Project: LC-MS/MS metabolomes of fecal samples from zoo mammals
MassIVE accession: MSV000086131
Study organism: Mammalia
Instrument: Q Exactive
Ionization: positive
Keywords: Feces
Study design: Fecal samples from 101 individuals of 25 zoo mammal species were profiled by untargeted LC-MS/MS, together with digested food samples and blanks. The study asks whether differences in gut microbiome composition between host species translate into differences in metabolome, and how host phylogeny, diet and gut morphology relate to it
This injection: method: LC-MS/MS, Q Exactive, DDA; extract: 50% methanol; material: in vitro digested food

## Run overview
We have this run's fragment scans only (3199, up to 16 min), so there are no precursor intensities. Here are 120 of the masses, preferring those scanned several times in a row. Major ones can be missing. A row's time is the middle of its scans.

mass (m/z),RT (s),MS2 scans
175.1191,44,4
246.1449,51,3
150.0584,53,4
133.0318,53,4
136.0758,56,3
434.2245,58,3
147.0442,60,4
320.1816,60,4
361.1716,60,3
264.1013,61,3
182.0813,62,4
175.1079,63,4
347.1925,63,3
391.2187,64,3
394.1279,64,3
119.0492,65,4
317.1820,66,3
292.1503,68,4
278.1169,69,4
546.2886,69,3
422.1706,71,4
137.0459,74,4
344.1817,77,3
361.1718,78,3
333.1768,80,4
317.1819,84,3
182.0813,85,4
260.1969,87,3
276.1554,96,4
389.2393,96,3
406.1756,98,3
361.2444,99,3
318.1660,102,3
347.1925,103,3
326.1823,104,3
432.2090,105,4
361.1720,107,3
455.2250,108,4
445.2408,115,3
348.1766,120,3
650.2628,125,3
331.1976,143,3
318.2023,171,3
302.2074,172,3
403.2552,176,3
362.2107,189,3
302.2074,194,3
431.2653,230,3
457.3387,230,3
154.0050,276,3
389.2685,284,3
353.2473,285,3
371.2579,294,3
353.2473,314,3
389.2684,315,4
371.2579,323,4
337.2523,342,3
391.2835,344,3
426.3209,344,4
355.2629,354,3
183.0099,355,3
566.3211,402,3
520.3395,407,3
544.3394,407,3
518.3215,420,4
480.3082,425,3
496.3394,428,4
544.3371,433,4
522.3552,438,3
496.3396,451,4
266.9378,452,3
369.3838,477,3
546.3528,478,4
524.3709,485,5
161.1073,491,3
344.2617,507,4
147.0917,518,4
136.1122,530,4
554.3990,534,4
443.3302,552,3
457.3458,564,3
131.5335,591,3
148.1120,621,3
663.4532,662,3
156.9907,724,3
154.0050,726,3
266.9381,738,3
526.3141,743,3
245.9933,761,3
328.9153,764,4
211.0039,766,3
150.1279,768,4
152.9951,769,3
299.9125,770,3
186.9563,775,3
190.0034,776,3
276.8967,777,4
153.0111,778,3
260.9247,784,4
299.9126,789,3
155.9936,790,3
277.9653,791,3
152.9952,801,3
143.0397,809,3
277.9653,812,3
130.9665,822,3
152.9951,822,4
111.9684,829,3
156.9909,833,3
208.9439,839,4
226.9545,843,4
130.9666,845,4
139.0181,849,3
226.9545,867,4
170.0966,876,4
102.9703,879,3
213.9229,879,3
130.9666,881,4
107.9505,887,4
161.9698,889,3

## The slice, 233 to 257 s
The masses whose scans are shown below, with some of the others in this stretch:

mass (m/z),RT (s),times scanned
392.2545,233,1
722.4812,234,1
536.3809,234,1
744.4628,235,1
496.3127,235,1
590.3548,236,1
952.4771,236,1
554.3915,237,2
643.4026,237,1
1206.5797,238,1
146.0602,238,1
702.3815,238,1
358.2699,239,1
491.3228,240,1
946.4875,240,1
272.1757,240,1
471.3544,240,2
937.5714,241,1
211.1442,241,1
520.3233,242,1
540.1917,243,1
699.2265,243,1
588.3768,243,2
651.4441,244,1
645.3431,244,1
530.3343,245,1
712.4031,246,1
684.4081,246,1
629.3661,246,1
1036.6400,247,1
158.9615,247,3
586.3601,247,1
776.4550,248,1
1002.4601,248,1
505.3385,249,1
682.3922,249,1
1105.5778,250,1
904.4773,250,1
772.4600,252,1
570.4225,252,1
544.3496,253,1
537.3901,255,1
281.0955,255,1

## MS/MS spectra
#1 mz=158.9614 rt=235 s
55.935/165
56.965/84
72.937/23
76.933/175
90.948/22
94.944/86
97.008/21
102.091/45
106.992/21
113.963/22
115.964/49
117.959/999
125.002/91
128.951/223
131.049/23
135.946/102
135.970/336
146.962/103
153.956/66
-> Likely salt cluster ion.

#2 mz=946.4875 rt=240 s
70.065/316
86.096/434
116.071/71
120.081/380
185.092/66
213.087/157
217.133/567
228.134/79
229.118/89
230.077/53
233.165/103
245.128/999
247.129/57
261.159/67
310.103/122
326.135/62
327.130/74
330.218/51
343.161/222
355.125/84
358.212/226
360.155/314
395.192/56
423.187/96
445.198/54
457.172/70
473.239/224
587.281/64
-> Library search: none. No formula scored well. Low-mass fragments fit 120.081 C8H10N+, 116.071 C5H10NO2+, 86.096 C5H12N+, 70.065 C4H8N+. Often a marker: 120.081 (phenylalanine immonium), 86.096 (leucine or isoleucine immonium), 70.065 (proline immonium); isomers are possible.

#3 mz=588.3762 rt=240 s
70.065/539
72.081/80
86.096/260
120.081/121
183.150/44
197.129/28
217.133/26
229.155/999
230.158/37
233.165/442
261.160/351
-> Ion formula C31H50N5O6+; adduct and structure open.
Peak assignments:
- 261.160 C15H21N2O2+
- 233.165 C14H21N2O+
- 229.155 C11H21N2O3+
- 183.150 C10H19N2O+
- 120.081 C8H10N+
- 86.096 C5H12N+
- 72.081 C4H10N+
- 70.065 C4H8N+

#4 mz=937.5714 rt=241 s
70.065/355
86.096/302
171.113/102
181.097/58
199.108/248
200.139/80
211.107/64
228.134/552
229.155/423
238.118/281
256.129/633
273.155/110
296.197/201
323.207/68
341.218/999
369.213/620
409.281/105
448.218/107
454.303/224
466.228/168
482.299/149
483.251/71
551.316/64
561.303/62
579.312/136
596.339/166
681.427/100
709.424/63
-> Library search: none. No formula scored well. Low-mass fragments fit 171.113 C8H15N2O2+, 86.096 C5H12N+, 70.065 C4H8N+. Often a marker: 86.096 (leucine or isoleucine immonium), 70.065 (proline immonium); isomers are possible.

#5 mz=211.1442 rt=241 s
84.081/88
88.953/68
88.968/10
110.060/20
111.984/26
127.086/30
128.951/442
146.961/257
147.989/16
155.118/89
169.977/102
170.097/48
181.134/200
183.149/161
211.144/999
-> Tentative composition C11H19N2O2+. This ion alone may not settle the call.

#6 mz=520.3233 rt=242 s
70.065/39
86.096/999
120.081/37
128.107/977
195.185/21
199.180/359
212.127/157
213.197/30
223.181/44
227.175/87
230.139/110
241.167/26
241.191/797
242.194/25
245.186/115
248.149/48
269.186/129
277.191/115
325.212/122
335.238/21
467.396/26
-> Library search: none. No formula scored well. Low-mass fragments fit 128.107 C7H14NO+, 86.096 C5H12N+. Often a marker: 86.096 (leucine or isoleucine immonium); isomers are possible.

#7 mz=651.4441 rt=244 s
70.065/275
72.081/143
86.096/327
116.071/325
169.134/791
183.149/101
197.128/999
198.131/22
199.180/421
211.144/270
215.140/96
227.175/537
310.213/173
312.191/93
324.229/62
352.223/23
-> Tentative composition C33H59N6O7+.
Peak assignments:
- 312.191 C15H26N3O4+
- 310.213 C16H28N3O3+
- 227.175 C12H23N2O2+
- 215.140 C10H19N2O3+
- 211.144 C11H19N2O2+
- 199.180 C11H23N2O+
- 197.128 C10H17N2O2+
- 183.149 C10H19N2O+
- 169.134 C9H17N2O+
- 116.071 C5H10NO2+
- 86.096 C5H12N+
- 72.081 C4H10N+
- 70.065 C4H8N+

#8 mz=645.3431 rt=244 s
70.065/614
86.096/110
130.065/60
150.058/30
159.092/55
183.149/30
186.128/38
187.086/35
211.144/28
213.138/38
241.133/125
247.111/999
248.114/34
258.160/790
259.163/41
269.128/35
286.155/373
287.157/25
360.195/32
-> Ion C32H49N6O6S+, likely [M+H]+ of C32H48N6O6S; structure open. Likely class: Polypeptides.
Peak assignments:
- 258.160 C15H20N3O+
- 159.092 C10H11N2+
- 130.065 C9H8N+
- 86.096 C5H12N+
- 70.065 C4H8N+

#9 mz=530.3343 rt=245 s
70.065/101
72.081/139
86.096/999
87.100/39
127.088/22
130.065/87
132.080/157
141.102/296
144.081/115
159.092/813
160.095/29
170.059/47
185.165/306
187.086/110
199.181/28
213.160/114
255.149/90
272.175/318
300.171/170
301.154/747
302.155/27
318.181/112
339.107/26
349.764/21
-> Ion C28H44N5O5+, likely [M+H]+ of C28H43N5O5; structure open. Likely class: Polypeptides.
Peak assignments:
- 318.181 C17H24N3O3+
- 301.154 C17H21N2O3+
- 300.171 C17H22N3O2+
- 272.175 C16H22N3O+
- 255.149 C16H19N2O+
- 213.160 C11H21N2O2+
- 187.086 C11H11N2O+
- 185.165 C10H21N2O+
- 170.059 C11H8NO+
- 159.092 C10H11N2+
- 144.081 C10H10N+
- 141.102 C7H13N2O+
- 132.080 C9H10N+
- 130.065 C9H8N+
- 86.096 C5H12N+
- 72.081 C4H10N+
- 70.065 C4H8N+

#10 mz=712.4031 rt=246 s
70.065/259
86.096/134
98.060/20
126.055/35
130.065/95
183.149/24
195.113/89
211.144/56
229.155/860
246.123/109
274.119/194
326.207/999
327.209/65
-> Tentative composition C36H54N7O8+. This ion alone may not settle the call.
Peak assignments:
- 326.207 C16H28N3O4+
- 274.119 C14H16N3O3+
- 246.123 C13H16N3O2+
- 229.155 C11H21N2O3+
- 211.144 C11H19N2O2+
- 195.113 C10H15N2O2+
- 130.065 C9H8N+
- 86.096 C5H12N+
- 70.065 C4H8N+

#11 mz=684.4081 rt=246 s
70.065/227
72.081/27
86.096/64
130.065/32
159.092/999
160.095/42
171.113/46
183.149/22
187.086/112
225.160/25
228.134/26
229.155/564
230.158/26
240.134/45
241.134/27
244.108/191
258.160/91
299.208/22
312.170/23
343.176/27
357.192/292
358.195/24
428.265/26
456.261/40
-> Ion C35H54N7O7+, likely [M+H]+ of C35H53N7O7; structure open.
Peak assignments:
- 258.160 C15H20N3O+
- 244.108 C13H14N3O2+
- 240.134 C11H18N3O3+
- 229.155 C11H21N2O3+
- 187.086 C11H11N2O+
- 171.113 C8H15N2O2+
- 159.092 C10H11N2+
- 86.096 C5H12N+
- 70.065 C4H8N+

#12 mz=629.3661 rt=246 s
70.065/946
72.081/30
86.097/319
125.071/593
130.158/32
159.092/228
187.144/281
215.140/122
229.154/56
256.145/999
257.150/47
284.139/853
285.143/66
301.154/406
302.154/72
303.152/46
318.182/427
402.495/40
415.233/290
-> Tentative composition C32H49N6O7+.
Peak assignments:
- 415.233 C22H31N4O4+
- 318.182 C17H24N3O3+
- 302.154 C21H20NO+
- 301.154 C17H21N2O3+
- 284.139 C16H18N3O2+
- 256.145 C15H18N3O+
- 229.154 C11H21N2O3+
- 187.144 C9H19N2O2+
- 159.092 C10H11N2+
- 125.071 C6H9N2O+
- 86.097 C5H12N+
- 70.065 C4H8N+

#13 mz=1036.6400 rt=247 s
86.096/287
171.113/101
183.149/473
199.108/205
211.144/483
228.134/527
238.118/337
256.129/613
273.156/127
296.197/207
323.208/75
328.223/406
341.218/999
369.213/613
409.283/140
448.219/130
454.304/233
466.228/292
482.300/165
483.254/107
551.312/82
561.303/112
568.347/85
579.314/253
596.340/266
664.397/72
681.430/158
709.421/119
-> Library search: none. No formula scored well. Low-mass fragments fit 171.113 C8H15N2O2+, 86.096 C5H12N+. Often a marker: 86.096 (leucine or isoleucine immonium); isomers are possible.

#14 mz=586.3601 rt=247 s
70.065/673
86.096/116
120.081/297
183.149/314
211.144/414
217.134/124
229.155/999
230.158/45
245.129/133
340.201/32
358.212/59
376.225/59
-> Ion C31H48N5O6+, likely [M+H]+ of C31H47N5O6; structure open. Likely class: Polypeptides.
Peak assignments:
- 358.212 C20H28N3O3+
- 245.129 C14H17N2O2+
- 229.155 C11H21N2O3+
- 217.134 C13H17N2O+
- 211.144 C11H19N2O2+
- 183.149 C10H19N2O+
- 120.081 C8H10N+
- 86.096 C5H12N+
- 70.065 C4H8N+

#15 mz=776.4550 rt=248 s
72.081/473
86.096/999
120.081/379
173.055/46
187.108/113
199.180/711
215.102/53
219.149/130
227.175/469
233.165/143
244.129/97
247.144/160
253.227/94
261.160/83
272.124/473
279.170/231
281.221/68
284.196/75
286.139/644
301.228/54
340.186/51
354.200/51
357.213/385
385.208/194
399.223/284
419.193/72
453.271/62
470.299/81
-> Ion C38H62N7O10+, likely [M+H]+ of C38H61N7O10; structure open.
Peak assignments:
- 385.208 C17H29N4O6+
- 340.186 C16H26N3O5+
- 301.228 C19H29N2O+
- 286.139 C12H20N3O5+
- 284.196 C14H26N3O3+
- 281.221 C16H29N2O2+
- 279.170 C15H23N2O3+
- 272.124 C11H18N3O5+
- 261.160 C15H21N2O2+
- 253.227 C15H29N2O+
- 247.144 C14H19N2O2+
- 244.129 C10H18N3O4+
- 233.165 C14H21N2O+
- 227.175 C12H23N2O2+
- 219.149 C13H19N2O+
- 215.102 C9H15N2O4+
- 199.180 C11H23N2O+
- 187.108 C8H15N2O3+
- 173.055 C6H9N2O4+
- 120.081 C8H10N+
- 86.096 C5H12N+
- 72.081 C4H10N+

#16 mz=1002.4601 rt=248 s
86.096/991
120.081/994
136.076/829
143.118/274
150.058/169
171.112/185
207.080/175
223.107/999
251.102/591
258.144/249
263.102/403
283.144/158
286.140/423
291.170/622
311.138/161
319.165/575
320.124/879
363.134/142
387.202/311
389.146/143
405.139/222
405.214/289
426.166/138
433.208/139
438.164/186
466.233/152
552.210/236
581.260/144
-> Tentative composition C46H68N9O14S+.
Peak assignments:
- 311.138 C10H23N4O5S+
- 263.102 C13H15N2O4+
- 258.144 C11H20N3O4+
- 251.102 C12H15N2O4+
- 171.112 C8H15N2O2+
- 150.058 C5H12NO2S+
- 143.118 C7H15N2O+
- 136.076 C8H10NO+
- 120.081 C8H10N+
- 86.096 C5H12N+

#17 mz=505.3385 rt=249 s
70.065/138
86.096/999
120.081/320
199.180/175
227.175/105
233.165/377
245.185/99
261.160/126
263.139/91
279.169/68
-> [M+H]+ of C27H44N4O5; a weak lead is CC(C)CC(N)C(=O)NC(CC(C)C)C(=O)NC(CC(C)C)C(=O)NC(Cc1ccccc1)C(=O)O or something close to it. Likely class: Polypeptides.
Peak assignments:
- 263.139 C14H19N2O3+
- 261.160 C15H21N2O2+
- 233.165 C14H21N2O+
- 227.175 C12H23N2O2+
- 199.180 C11H23N2O+
- 120.081 C8H10N+
- 86.096 C5H12N+
- 70.065 C4H8N+
Structure candidates for C27H44N4O5 [M+H]+, most likely first:
- CC(C)CC(N)C(=O)NC(CC(C)C)C(=O)NC(CC(C)C)C(=O)NC(Cc1ccccc1)C(=O)O (15%)
- CCC(C)C(N)C(=O)NC(C(=O)NC(C(=O)NC(Cc1ccccc1)C(=O)O)C(C)CC)C(C)CC (6%)
- none of these (79%)

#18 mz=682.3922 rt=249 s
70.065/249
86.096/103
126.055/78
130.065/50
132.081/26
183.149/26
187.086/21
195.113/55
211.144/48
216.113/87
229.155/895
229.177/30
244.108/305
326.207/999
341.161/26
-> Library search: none. No formula scored well. Low-mass fragments fit 126.055 C6H8NO2+, 86.096 C5H12N+, 70.065 C4H8N+. Often a marker: 70.065 (proline immonium); isomers are possible.

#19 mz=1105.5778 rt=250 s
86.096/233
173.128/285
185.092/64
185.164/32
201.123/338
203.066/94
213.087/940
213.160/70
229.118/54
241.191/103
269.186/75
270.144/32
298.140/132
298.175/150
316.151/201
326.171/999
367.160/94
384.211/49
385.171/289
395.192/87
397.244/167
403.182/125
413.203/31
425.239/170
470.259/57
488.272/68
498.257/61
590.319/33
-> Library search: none. No formula scored well. Low-mass fragments fit 173.128 C8H17N2O2+, 86.096 C5H12N+. Often a marker: 86.096 (leucine or isoleucine immonium); isomers are possible.

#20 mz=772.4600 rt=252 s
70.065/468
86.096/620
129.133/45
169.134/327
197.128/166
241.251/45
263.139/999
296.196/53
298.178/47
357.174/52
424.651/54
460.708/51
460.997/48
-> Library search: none. No formula scored well. Low-mass fragments fit 86.096 C5H12N+, 70.065 C4H8N+. Often a marker: 86.096 (leucine or isoleucine immonium), 70.065 (proline immonium); isomers are possible.

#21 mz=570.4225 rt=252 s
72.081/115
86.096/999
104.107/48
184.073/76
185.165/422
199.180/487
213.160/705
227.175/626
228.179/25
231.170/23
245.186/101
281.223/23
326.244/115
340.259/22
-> Ion C29H56N5O6+, likely [M+H]+ of C29H55N5O6; structure open.
Peak assignments:
- 326.244 C17H32N3O3+
- 245.186 C12H25N2O3+
- 227.175 C12H23N2O2+
- 213.160 C11H21N2O2+
- 199.180 C11H23N2O+
- 185.165 C10H21N2O+
- 104.107 C5H14NO+
- 86.096 C5H12N+
- 72.081 C4H10N+

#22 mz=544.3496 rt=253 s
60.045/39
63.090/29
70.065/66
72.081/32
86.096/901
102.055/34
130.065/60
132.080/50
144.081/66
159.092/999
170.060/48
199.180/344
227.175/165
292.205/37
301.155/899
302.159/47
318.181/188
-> Ion C29H46N5O5+, likely [M+H]+ of C29H45N5O5; structure open.
Peak assignments:
- 318.181 C17H24N3O3+
- 301.155 C17H21N2O3+
- 227.175 C12H23N2O2+
- 199.180 C11H23N2O+
- 170.060 C11H8NO+
- 159.092 C10H11N2+
- 144.081 C10H10N+
- 132.080 C9H10N+
- 130.065 C9H8N+
- 86.096 C5H12N+
- 70.065 C4H8N+

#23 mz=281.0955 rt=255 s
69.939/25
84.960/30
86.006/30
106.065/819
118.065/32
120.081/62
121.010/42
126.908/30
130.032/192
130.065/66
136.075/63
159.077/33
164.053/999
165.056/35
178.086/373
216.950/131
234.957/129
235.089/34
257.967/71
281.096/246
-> Tentative composition C13H17N2O3S+.
Peak assignments:
- 281.096 C13H17N2O3S+ (precursor)
- 178.086 C10H12NO2+
- 164.053 C9H10NS+
- 136.075 C8H10NO+
- 130.065 C9H8N+
- 130.032 C5H8NOS+
- 121.010 C7H5S+
- 120.081 C8H10N+
- 106.065 C7H8N+

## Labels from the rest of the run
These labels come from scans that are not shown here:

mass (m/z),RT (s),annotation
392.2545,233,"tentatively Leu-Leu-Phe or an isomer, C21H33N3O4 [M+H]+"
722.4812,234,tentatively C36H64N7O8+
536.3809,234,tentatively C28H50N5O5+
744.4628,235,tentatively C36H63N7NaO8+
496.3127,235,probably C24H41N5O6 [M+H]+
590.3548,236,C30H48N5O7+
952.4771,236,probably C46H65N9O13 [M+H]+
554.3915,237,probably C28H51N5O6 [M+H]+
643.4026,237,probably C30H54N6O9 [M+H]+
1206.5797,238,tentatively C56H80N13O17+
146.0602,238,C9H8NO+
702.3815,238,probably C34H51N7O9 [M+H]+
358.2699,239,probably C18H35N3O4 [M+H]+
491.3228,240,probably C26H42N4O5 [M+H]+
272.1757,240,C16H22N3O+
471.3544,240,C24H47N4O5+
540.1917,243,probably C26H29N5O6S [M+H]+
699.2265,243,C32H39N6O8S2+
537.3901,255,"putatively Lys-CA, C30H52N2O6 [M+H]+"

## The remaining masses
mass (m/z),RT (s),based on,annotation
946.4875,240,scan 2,unassigned
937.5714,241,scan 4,unassigned
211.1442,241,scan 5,tentatively C11H19N2O2+
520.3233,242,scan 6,unassigned
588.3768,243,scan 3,C31H50N5O6+
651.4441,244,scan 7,tentatively C33H59N6O7+
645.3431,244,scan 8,probably C32H48N6O6S [M+H]+
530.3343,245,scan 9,probably C28H43N5O5 [M+H]+
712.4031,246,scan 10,tentatively C36H54N7O8+
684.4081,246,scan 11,probably C35H53N7O7 [M+H]+
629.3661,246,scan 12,tentatively C32H49N6O7+
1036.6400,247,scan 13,unassigned
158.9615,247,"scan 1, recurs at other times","probably a salt cluster ion (perhaps background, or a peak's tail)"
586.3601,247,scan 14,probably C31H47N5O6 [M+H]+
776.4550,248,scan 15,probably C38H61N7O10 [M+H]+
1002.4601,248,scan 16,tentatively C46H68N9O14S+
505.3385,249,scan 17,"tentatively CC(C)CC(N)C(=O)NC(CC(C)C)C(=O)NC(CC(C)C)C(=O)NC(Cc1ccccc1)C(=O)O or an isomer, C27H44N4O5 [M+H]+"
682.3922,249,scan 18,unassigned
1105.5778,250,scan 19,unassigned
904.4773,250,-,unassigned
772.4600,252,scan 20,unassigned
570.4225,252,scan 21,probably C29H55N5O6 [M+H]+
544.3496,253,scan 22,probably C29H45N5O5 [M+H]+
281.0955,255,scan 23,tentatively C13H17N2O3S+